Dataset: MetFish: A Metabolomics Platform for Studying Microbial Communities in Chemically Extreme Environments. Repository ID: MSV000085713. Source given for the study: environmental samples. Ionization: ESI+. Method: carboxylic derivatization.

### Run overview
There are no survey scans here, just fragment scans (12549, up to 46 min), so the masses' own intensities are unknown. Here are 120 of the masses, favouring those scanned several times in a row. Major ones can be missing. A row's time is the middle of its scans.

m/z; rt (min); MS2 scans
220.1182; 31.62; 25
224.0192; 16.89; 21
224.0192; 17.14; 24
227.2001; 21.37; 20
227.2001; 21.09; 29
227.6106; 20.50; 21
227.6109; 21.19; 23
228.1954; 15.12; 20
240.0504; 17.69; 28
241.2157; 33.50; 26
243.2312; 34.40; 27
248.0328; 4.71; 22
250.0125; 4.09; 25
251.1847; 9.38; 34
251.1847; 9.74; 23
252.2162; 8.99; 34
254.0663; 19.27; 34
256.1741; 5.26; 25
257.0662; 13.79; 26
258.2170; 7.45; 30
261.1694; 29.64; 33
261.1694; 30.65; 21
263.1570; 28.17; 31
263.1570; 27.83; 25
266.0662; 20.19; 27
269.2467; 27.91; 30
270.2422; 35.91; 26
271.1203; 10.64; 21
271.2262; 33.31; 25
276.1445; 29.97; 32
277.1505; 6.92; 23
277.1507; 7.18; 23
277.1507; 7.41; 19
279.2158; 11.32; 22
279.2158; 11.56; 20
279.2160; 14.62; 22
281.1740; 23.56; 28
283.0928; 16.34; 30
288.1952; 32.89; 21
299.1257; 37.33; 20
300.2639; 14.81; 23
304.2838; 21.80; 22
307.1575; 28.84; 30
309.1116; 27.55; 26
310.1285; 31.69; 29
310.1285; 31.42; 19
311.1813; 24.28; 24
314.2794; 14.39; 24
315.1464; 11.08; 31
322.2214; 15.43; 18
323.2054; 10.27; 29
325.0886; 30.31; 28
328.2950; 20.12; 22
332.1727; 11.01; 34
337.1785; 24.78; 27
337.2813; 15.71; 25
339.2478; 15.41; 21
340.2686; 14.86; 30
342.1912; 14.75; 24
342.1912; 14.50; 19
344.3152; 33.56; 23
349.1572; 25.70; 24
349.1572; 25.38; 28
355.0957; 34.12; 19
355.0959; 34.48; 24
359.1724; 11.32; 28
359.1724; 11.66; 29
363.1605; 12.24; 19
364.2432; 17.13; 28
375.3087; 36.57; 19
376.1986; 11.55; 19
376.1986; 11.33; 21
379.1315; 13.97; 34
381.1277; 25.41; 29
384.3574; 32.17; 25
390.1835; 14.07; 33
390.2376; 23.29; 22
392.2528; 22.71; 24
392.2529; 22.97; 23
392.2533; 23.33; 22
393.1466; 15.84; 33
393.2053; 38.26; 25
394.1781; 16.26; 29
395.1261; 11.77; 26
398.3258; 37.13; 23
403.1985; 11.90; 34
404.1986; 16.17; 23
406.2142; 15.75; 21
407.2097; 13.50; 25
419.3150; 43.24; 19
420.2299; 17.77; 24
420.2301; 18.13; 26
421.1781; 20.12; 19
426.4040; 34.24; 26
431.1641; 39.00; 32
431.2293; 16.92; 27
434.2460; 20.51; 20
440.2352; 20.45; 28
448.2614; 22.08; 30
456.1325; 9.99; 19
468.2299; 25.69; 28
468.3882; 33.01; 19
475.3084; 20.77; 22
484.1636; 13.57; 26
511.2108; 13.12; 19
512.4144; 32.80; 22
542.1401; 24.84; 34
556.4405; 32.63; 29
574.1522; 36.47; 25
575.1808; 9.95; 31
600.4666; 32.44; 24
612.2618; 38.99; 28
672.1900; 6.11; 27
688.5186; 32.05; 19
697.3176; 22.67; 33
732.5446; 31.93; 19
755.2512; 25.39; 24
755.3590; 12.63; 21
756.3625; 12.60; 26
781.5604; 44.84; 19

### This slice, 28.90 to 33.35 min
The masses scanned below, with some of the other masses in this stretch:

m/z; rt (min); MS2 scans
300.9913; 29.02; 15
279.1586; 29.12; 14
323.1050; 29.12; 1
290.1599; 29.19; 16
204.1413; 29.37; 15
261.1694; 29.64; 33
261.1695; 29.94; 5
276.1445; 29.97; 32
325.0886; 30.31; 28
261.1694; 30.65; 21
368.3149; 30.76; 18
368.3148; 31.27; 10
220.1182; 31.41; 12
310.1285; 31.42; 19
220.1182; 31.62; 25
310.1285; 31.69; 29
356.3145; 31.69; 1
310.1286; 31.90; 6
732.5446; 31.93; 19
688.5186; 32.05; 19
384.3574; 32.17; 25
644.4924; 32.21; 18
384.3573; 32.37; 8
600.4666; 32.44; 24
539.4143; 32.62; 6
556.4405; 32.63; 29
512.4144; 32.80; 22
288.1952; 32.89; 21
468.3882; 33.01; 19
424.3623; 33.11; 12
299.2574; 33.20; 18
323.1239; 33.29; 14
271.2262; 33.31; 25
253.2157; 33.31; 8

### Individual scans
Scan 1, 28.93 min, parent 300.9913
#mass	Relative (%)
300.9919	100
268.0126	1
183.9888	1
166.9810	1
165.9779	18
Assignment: Ion C14H9N2S3+, likely [M+H]+ of C14H8N2S3; structure open. Estimated probability 0.98.
Structure candidates for C14H8N2S3 [M+H]+, most likely first: 0.19 2-(1,3-benzothiazol-2-ylsulfanyl)-1,3-benzothiazole, c1ccc2sc(Sc3nc4ccccc4s3)nc2c1; 0.06 1-isothiocyanato-4-(4-isothiocyanatophenyl)sulfanylbenzene, S=C=Nc1ccc(Sc2ccc(N=C=S)cc2)cc1; 0.75 none of these
Peak formulas, by exact mass: 165.9779 = C7H4NS2+ (loss of C7H5NS); 300.9919 = precursor

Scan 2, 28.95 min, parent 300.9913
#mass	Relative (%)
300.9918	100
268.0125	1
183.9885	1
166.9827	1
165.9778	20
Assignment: Ion C14H9N2S3+, likely [M+H]+ of C14H8N2S3; structure open. Estimated probability 0.98.
Structure candidates for C14H8N2S3 [M+H]+, most likely first: 0.19 2-(1,3-benzothiazol-2-ylsulfanyl)-1,3-benzothiazole, c1ccc2sc(Sc3nc4ccccc4s3)nc2c1; 0.06 1-isothiocyanato-4-(4-isothiocyanatophenyl)sulfanylbenzene, S=C=Nc1ccc(Sc2ccc(N=C=S)cc2)cc1; 0.75 none of these
Peak formulas, by exact mass: 165.9778 = C7H4NS2+ (loss of C7H5NS); 300.9918 = precursor

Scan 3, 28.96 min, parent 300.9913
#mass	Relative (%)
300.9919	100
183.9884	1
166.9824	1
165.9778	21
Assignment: Ion C14H9N2S3+, likely [M+H]+ of C14H8N2S3; structure open. Estimated probability 0.98.
Structure candidates for C14H8N2S3 [M+H]+, most likely first: 0.19 2-(1,3-benzothiazol-2-ylsulfanyl)-1,3-benzothiazole, c1ccc2sc(Sc3nc4ccccc4s3)nc2c1; 0.06 1-isothiocyanato-4-(4-isothiocyanatophenyl)sulfanylbenzene, S=C=Nc1ccc(Sc2ccc(N=C=S)cc2)cc1; 0.75 none of these
Peak formulas, by exact mass: 165.9778 = C7H4NS2+ (loss of C7H5NS); 300.9919 = precursor

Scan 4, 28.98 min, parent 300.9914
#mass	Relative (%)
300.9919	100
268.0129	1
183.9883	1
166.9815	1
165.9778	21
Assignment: Ion C14H9N2S3+, likely [M+H]+ of C14H8N2S3; structure open. Estimated probability 0.98.
Structure candidates for C14H8N2S3 [M+H]+, most likely first: 0.19 2-(1,3-benzothiazol-2-ylsulfanyl)-1,3-benzothiazole, c1ccc2sc(Sc3nc4ccccc4s3)nc2c1; 0.06 1-isothiocyanato-4-(4-isothiocyanatophenyl)sulfanylbenzene, S=C=Nc1ccc(Sc2ccc(N=C=S)cc2)cc1; 0.75 none of these
Peak formulas, by exact mass: 165.9778 = C7H4NS2+ (loss of C7H5NS); 300.9919 = precursor

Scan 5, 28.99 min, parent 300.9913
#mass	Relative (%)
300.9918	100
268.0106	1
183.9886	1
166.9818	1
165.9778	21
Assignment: Ion C14H9N2S3+, likely [M+H]+ of C14H8N2S3; structure open. Estimated probability 0.98.
Structure candidates for C14H8N2S3 [M+H]+, most likely first: 0.19 2-(1,3-benzothiazol-2-ylsulfanyl)-1,3-benzothiazole, c1ccc2sc(Sc3nc4ccccc4s3)nc2c1; 0.06 1-isothiocyanato-4-(4-isothiocyanatophenyl)sulfanylbenzene, S=C=Nc1ccc(Sc2ccc(N=C=S)cc2)cc1; 0.75 none of these
Peak formulas, by exact mass: 165.9778 = C7H4NS2+ (loss of C7H5NS); 300.9918 = precursor

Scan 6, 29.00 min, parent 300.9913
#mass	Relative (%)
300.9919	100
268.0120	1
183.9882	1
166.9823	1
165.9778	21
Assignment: Ion C14H9N2S3+, likely [M+H]+ of C14H8N2S3; structure open. Estimated probability 0.98.
Structure candidates for C14H8N2S3 [M+H]+, most likely first: 0.19 2-(1,3-benzothiazol-2-ylsulfanyl)-1,3-benzothiazole, c1ccc2sc(Sc3nc4ccccc4s3)nc2c1; 0.06 1-isothiocyanato-4-(4-isothiocyanatophenyl)sulfanylbenzene, S=C=Nc1ccc(Sc2ccc(N=C=S)cc2)cc1; 0.75 none of these
Peak formulas, by exact mass: 165.9778 = C7H4NS2+ (loss of C7H5NS); 300.9919 = precursor

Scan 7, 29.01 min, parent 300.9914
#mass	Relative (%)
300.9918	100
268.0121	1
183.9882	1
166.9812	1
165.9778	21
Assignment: Ion C14H9N2S3+, likely [M+H]+ of C14H8N2S3; structure open. Estimated probability 0.98.
Structure candidates for C14H8N2S3 [M+H]+, most likely first: 0.19 2-(1,3-benzothiazol-2-ylsulfanyl)-1,3-benzothiazole, c1ccc2sc(Sc3nc4ccccc4s3)nc2c1; 0.06 1-isothiocyanato-4-(4-isothiocyanatophenyl)sulfanylbenzene, S=C=Nc1ccc(Sc2ccc(N=C=S)cc2)cc1; 0.75 none of these
Peak formulas, by exact mass: 165.9778 = C7H4NS2+ (loss of C7H5NS); 300.9918 = precursor

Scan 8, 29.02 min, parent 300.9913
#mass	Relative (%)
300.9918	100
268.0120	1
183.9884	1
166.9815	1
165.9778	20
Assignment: Ion C14H9N2S3+, likely [M+H]+ of C14H8N2S3; structure open. Estimated probability 0.98.
Structure candidates for C14H8N2S3 [M+H]+, most likely first: 0.19 2-(1,3-benzothiazol-2-ylsulfanyl)-1,3-benzothiazole, c1ccc2sc(Sc3nc4ccccc4s3)nc2c1; 0.06 1-isothiocyanato-4-(4-isothiocyanatophenyl)sulfanylbenzene, S=C=Nc1ccc(Sc2ccc(N=C=S)cc2)cc1; 0.75 none of these
Peak formulas, by exact mass: 165.9778 = C7H4NS2+ (loss of C7H5NS); 300.9918 = precursor

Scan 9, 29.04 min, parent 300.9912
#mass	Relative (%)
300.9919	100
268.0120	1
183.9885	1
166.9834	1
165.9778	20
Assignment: Ion C14H9N2S3+, likely [M+H]+ of C14H8N2S3; structure open. Estimated probability 0.98.
Structure candidates for C14H8N2S3 [M+H]+, most likely first: 0.19 2-(1,3-benzothiazol-2-ylsulfanyl)-1,3-benzothiazole, c1ccc2sc(Sc3nc4ccccc4s3)nc2c1; 0.06 1-isothiocyanato-4-(4-isothiocyanatophenyl)sulfanylbenzene, S=C=Nc1ccc(Sc2ccc(N=C=S)cc2)cc1; 0.75 none of these
Peak formulas, by exact mass: 165.9778 = C7H4NS2+ (loss of C7H5NS); 300.9919 = precursor

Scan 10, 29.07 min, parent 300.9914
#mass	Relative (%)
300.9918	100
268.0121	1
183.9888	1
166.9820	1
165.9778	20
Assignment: Ion C14H9N2S3+, likely [M+H]+ of C14H8N2S3; structure open. Estimated probability 0.98.
Structure candidates for C14H8N2S3 [M+H]+, most likely first: 0.19 2-(1,3-benzothiazol-2-ylsulfanyl)-1,3-benzothiazole, c1ccc2sc(Sc3nc4ccccc4s3)nc2c1; 0.06 1-isothiocyanato-4-(4-isothiocyanatophenyl)sulfanylbenzene, S=C=Nc1ccc(Sc2ccc(N=C=S)cc2)cc1; 0.75 none of these
Peak formulas, by exact mass: 165.9778 = C7H4NS2+ (loss of C7H5NS); 300.9918 = precursor

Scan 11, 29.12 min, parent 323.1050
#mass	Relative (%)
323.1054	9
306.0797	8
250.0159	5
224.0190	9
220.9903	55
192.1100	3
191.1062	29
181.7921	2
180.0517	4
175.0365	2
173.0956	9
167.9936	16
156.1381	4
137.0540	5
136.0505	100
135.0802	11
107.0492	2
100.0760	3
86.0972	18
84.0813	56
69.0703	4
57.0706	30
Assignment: Ion formula probably C15H19N2O4S+. This scan alone may not settle the call. Estimated probability 0.68.
Peak formulas, by exact mass: 57.0706 = C4H9+; 84.0813 = C5H10N+; 86.0972 = C5H12N+; 135.0802 = C9H11O+ (loss of C6H8N2O3S); 173.0956 = C12H13O+ (loss of C3H6N2O3S); 191.1062 = C12H15O2+ (loss of C3H4N2O2S); 306.0797 = C15H16NO4S+ (loss of NH3); 323.1054 = precursor

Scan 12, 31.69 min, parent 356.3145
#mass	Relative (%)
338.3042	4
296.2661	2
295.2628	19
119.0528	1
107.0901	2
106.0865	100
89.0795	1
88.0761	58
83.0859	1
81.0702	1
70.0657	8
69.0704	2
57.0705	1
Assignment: A weak lead: FA 17:1 amide of diethanolamine, C21H41NO3, [M+H]+. Estimated probability 0.59.
Peak formulas, by exact mass: 70.0657 = C4H8N+; 88.0761 = C4H10NO+; 106.0865 = C4H12NO2+; 295.2628 = C19H35O2+ (loss of C2H7NO)

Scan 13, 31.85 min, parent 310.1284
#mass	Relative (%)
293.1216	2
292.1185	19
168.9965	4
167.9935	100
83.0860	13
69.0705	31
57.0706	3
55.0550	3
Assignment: Ion C16H24NOS2+, likely [M+H]+ of C16H23NOS2; structure open. Estimated probability 0.79. Likely class: Benzothiazoles.
Peak formulas, by exact mass: 69.0705 = C5H9+; 83.0860 = C6H11+; 167.9935 = C7H6NS2+ (loss of C9H18O); 292.1185 = C16H22NS2+ (loss of H2O)

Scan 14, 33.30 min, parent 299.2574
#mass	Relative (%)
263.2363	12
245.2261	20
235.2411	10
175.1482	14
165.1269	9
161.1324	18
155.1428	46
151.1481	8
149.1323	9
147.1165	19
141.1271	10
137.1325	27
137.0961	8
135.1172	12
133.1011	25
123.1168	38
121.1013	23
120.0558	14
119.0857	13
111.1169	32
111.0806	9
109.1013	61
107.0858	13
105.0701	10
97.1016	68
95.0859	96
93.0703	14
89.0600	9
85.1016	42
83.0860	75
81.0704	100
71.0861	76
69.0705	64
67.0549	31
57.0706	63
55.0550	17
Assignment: Ion C18H35O3+, likely [M+H]+ of C18H34O3; structure open. Estimated probability 0.84. Likely class: Fatty Acyls.
Structure candidates for C18H34O3 [M+H]+, most likely first: 0.46 9-Oxooctadecanoic acid, CCCCCCCCCC(=O)CCCCCCCC(=O)O; 0.05 10-Oxooctadecanoic acid, CCCCCCCCC(=O)CCCCCCCCC(=O)O; 0.04 FA 18:1+1O, CCCCCCCCC1OC1CCCCCCCC(=O)O; 0.45 none of these
Peak formulas, by exact mass: 55.0550 = C4H7+; 57.0706 = C4H9+; 67.0549 = C5H7+; 69.0705 = C5H9+; 71.0861 = C5H11+; 81.0704 = C6H9+; 83.0860 = C6H11+; 85.1016 = C6H13+; 93.0703 = C7H9+; 95.0859 = C7H11+; 97.1016 = C7H13+; 105.0701 = C8H9+; 107.0858 = C8H11+; 109.1013 = C8H13+ (loss of C10H22O3); 111.0806 = C7H11O+ (loss of C11H24O2); 111.1169 = C8H15+ (loss of C10H20O3); 119.0857 = C9H11+; 121.1013 = C9H13+; 123.1168 = C9H15+ (loss of C9H20O3); 133.1011 = C10H13+; 135.1172 = C10H15+; 137.0961 = C9H13O+; 137.1325 = C10H17+ (loss of C8H18O3); 141.1271 = C9H17O+ (loss of C9H18O2); 147.1165 = C11H15+; 149.1323 = C11H17+; 151.1481 = C11H19+ (loss of C7H16O3); 155.1428 = C10H19O+ (loss of C8H16O2); 161.1324 = C12H17+; 245.2261 = C18H29+ (loss of 3 H2O)

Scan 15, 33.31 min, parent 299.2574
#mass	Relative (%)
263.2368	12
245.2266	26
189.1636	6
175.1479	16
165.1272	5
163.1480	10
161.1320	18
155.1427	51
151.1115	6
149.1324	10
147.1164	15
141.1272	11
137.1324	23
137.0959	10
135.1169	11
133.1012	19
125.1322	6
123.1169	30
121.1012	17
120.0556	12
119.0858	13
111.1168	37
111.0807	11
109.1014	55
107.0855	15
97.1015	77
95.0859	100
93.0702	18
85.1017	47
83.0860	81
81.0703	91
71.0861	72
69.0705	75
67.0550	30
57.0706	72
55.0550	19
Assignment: Ion C18H35O3+, likely [M+H]+ of C18H34O3; structure open. Estimated probability 0.84. Likely class: Fatty Acyls.
Structure candidates for C18H34O3 [M+H]+, most likely first: 0.46 9-Oxooctadecanoic acid, CCCCCCCCCC(=O)CCCCCCCC(=O)O; 0.05 10-Oxooctadecanoic acid, CCCCCCCCC(=O)CCCCCCCCC(=O)O; 0.04 FA 18:1+1O, CCCCCCCCC1OC1CCCCCCCC(=O)O; 0.45 none of these
Peak formulas, by exact mass: 55.0550 = C4H7+; 57.0706 = C4H9+; 67.0550 = C5H7+; 69.0705 = C5H9+; 71.0861 = C5H11+; 81.0703 = C6H9+; 83.0860 = C6H11+; 85.1017 = C6H13+; 93.0702 = C7H9+; 95.0859 = C7H11+; 97.1015 = C7H13+; 107.0855 = C8H11+; 109.1014 = C8H13+ (loss of C10H22O3); 111.0807 = C7H11O+ (loss of C11H24O2); 111.1168 = C8H15+ (loss of C10H20O3); 119.0858 = C9H11+; 121.1012 = C9H13+; 123.1169 = C9H15+ (loss of C9H20O3); 125.1322 = C9H17+ (loss of C9H18O3); 133.1012 = C10H13+; 135.1169 = C10H15+; 137.0959 = C9H13O+; 137.1324 = C10H17+ (loss of C8H18O3); 141.1272 = C9H17O+ (loss of C9H18O2); 147.1164 = C11H15+; 149.1324 = C11H17+; 151.1115 = C10H15O+; 155.1427 = C10H19O+ (loss of C8H16O2); 161.1320 = C12H17+; 163.1480 = C12H19+; 245.2266 = C18H29+ (loss of 3 H2O); 263.2368 = C18H31O+ (loss of 2 H2O)

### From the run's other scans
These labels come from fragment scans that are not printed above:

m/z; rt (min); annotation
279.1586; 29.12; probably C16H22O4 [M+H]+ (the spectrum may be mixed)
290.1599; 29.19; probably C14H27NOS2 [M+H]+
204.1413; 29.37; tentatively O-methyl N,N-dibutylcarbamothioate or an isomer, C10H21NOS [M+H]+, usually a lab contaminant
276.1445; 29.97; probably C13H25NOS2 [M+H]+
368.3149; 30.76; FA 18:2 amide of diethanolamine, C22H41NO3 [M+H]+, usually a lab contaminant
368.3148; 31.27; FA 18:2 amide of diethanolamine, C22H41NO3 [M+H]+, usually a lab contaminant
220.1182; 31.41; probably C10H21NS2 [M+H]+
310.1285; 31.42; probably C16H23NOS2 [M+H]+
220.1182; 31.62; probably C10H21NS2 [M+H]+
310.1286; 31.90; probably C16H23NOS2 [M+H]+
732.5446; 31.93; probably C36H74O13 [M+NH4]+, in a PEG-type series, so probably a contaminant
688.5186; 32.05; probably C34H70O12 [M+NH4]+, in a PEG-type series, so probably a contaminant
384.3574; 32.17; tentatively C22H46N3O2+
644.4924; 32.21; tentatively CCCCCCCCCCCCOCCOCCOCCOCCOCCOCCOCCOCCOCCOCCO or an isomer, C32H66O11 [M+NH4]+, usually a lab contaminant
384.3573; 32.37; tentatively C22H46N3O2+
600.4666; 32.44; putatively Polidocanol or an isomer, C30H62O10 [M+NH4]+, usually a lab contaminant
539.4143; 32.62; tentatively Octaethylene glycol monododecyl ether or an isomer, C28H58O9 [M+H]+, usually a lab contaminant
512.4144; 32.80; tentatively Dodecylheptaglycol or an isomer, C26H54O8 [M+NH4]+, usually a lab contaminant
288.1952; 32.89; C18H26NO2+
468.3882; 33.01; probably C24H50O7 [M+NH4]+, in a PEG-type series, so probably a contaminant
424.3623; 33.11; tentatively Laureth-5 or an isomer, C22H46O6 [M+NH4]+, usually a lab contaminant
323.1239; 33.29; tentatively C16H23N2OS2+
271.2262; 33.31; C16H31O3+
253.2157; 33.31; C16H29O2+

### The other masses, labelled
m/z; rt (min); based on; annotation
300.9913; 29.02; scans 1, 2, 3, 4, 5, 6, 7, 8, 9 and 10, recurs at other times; probably C14H8N2S3 [M+H]+ (perhaps background, or a peak's tail)
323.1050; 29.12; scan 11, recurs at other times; tentatively C15H19N2O4S+ (perhaps background, or a peak's tail)
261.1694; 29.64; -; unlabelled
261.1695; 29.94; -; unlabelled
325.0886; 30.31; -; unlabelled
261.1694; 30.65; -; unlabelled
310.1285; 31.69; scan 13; probably C16H23NOS2 [M+H]+
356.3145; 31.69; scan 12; tentatively FA 17:1 amide of diethanolamine, C21H41NO3 [M+H]+
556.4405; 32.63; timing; probably [M+NH4]+ of the molecule that gives 539.4143 (tentatively Octaethylene glycol monododecyl ether or an isomer), usually a lab contaminant
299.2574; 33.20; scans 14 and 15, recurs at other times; probably C18H34O3 [M+H]+ (perhaps background, or a peak's tail)

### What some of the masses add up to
- At 32.62 min, 2 masses probably come from one molecule, tentatively Octaethylene glycol monododecyl ether or an isomer (C28H58O9), usually a lab contaminant: 539.4143 [M+H]+ and 556.4405 [M+NH4]+.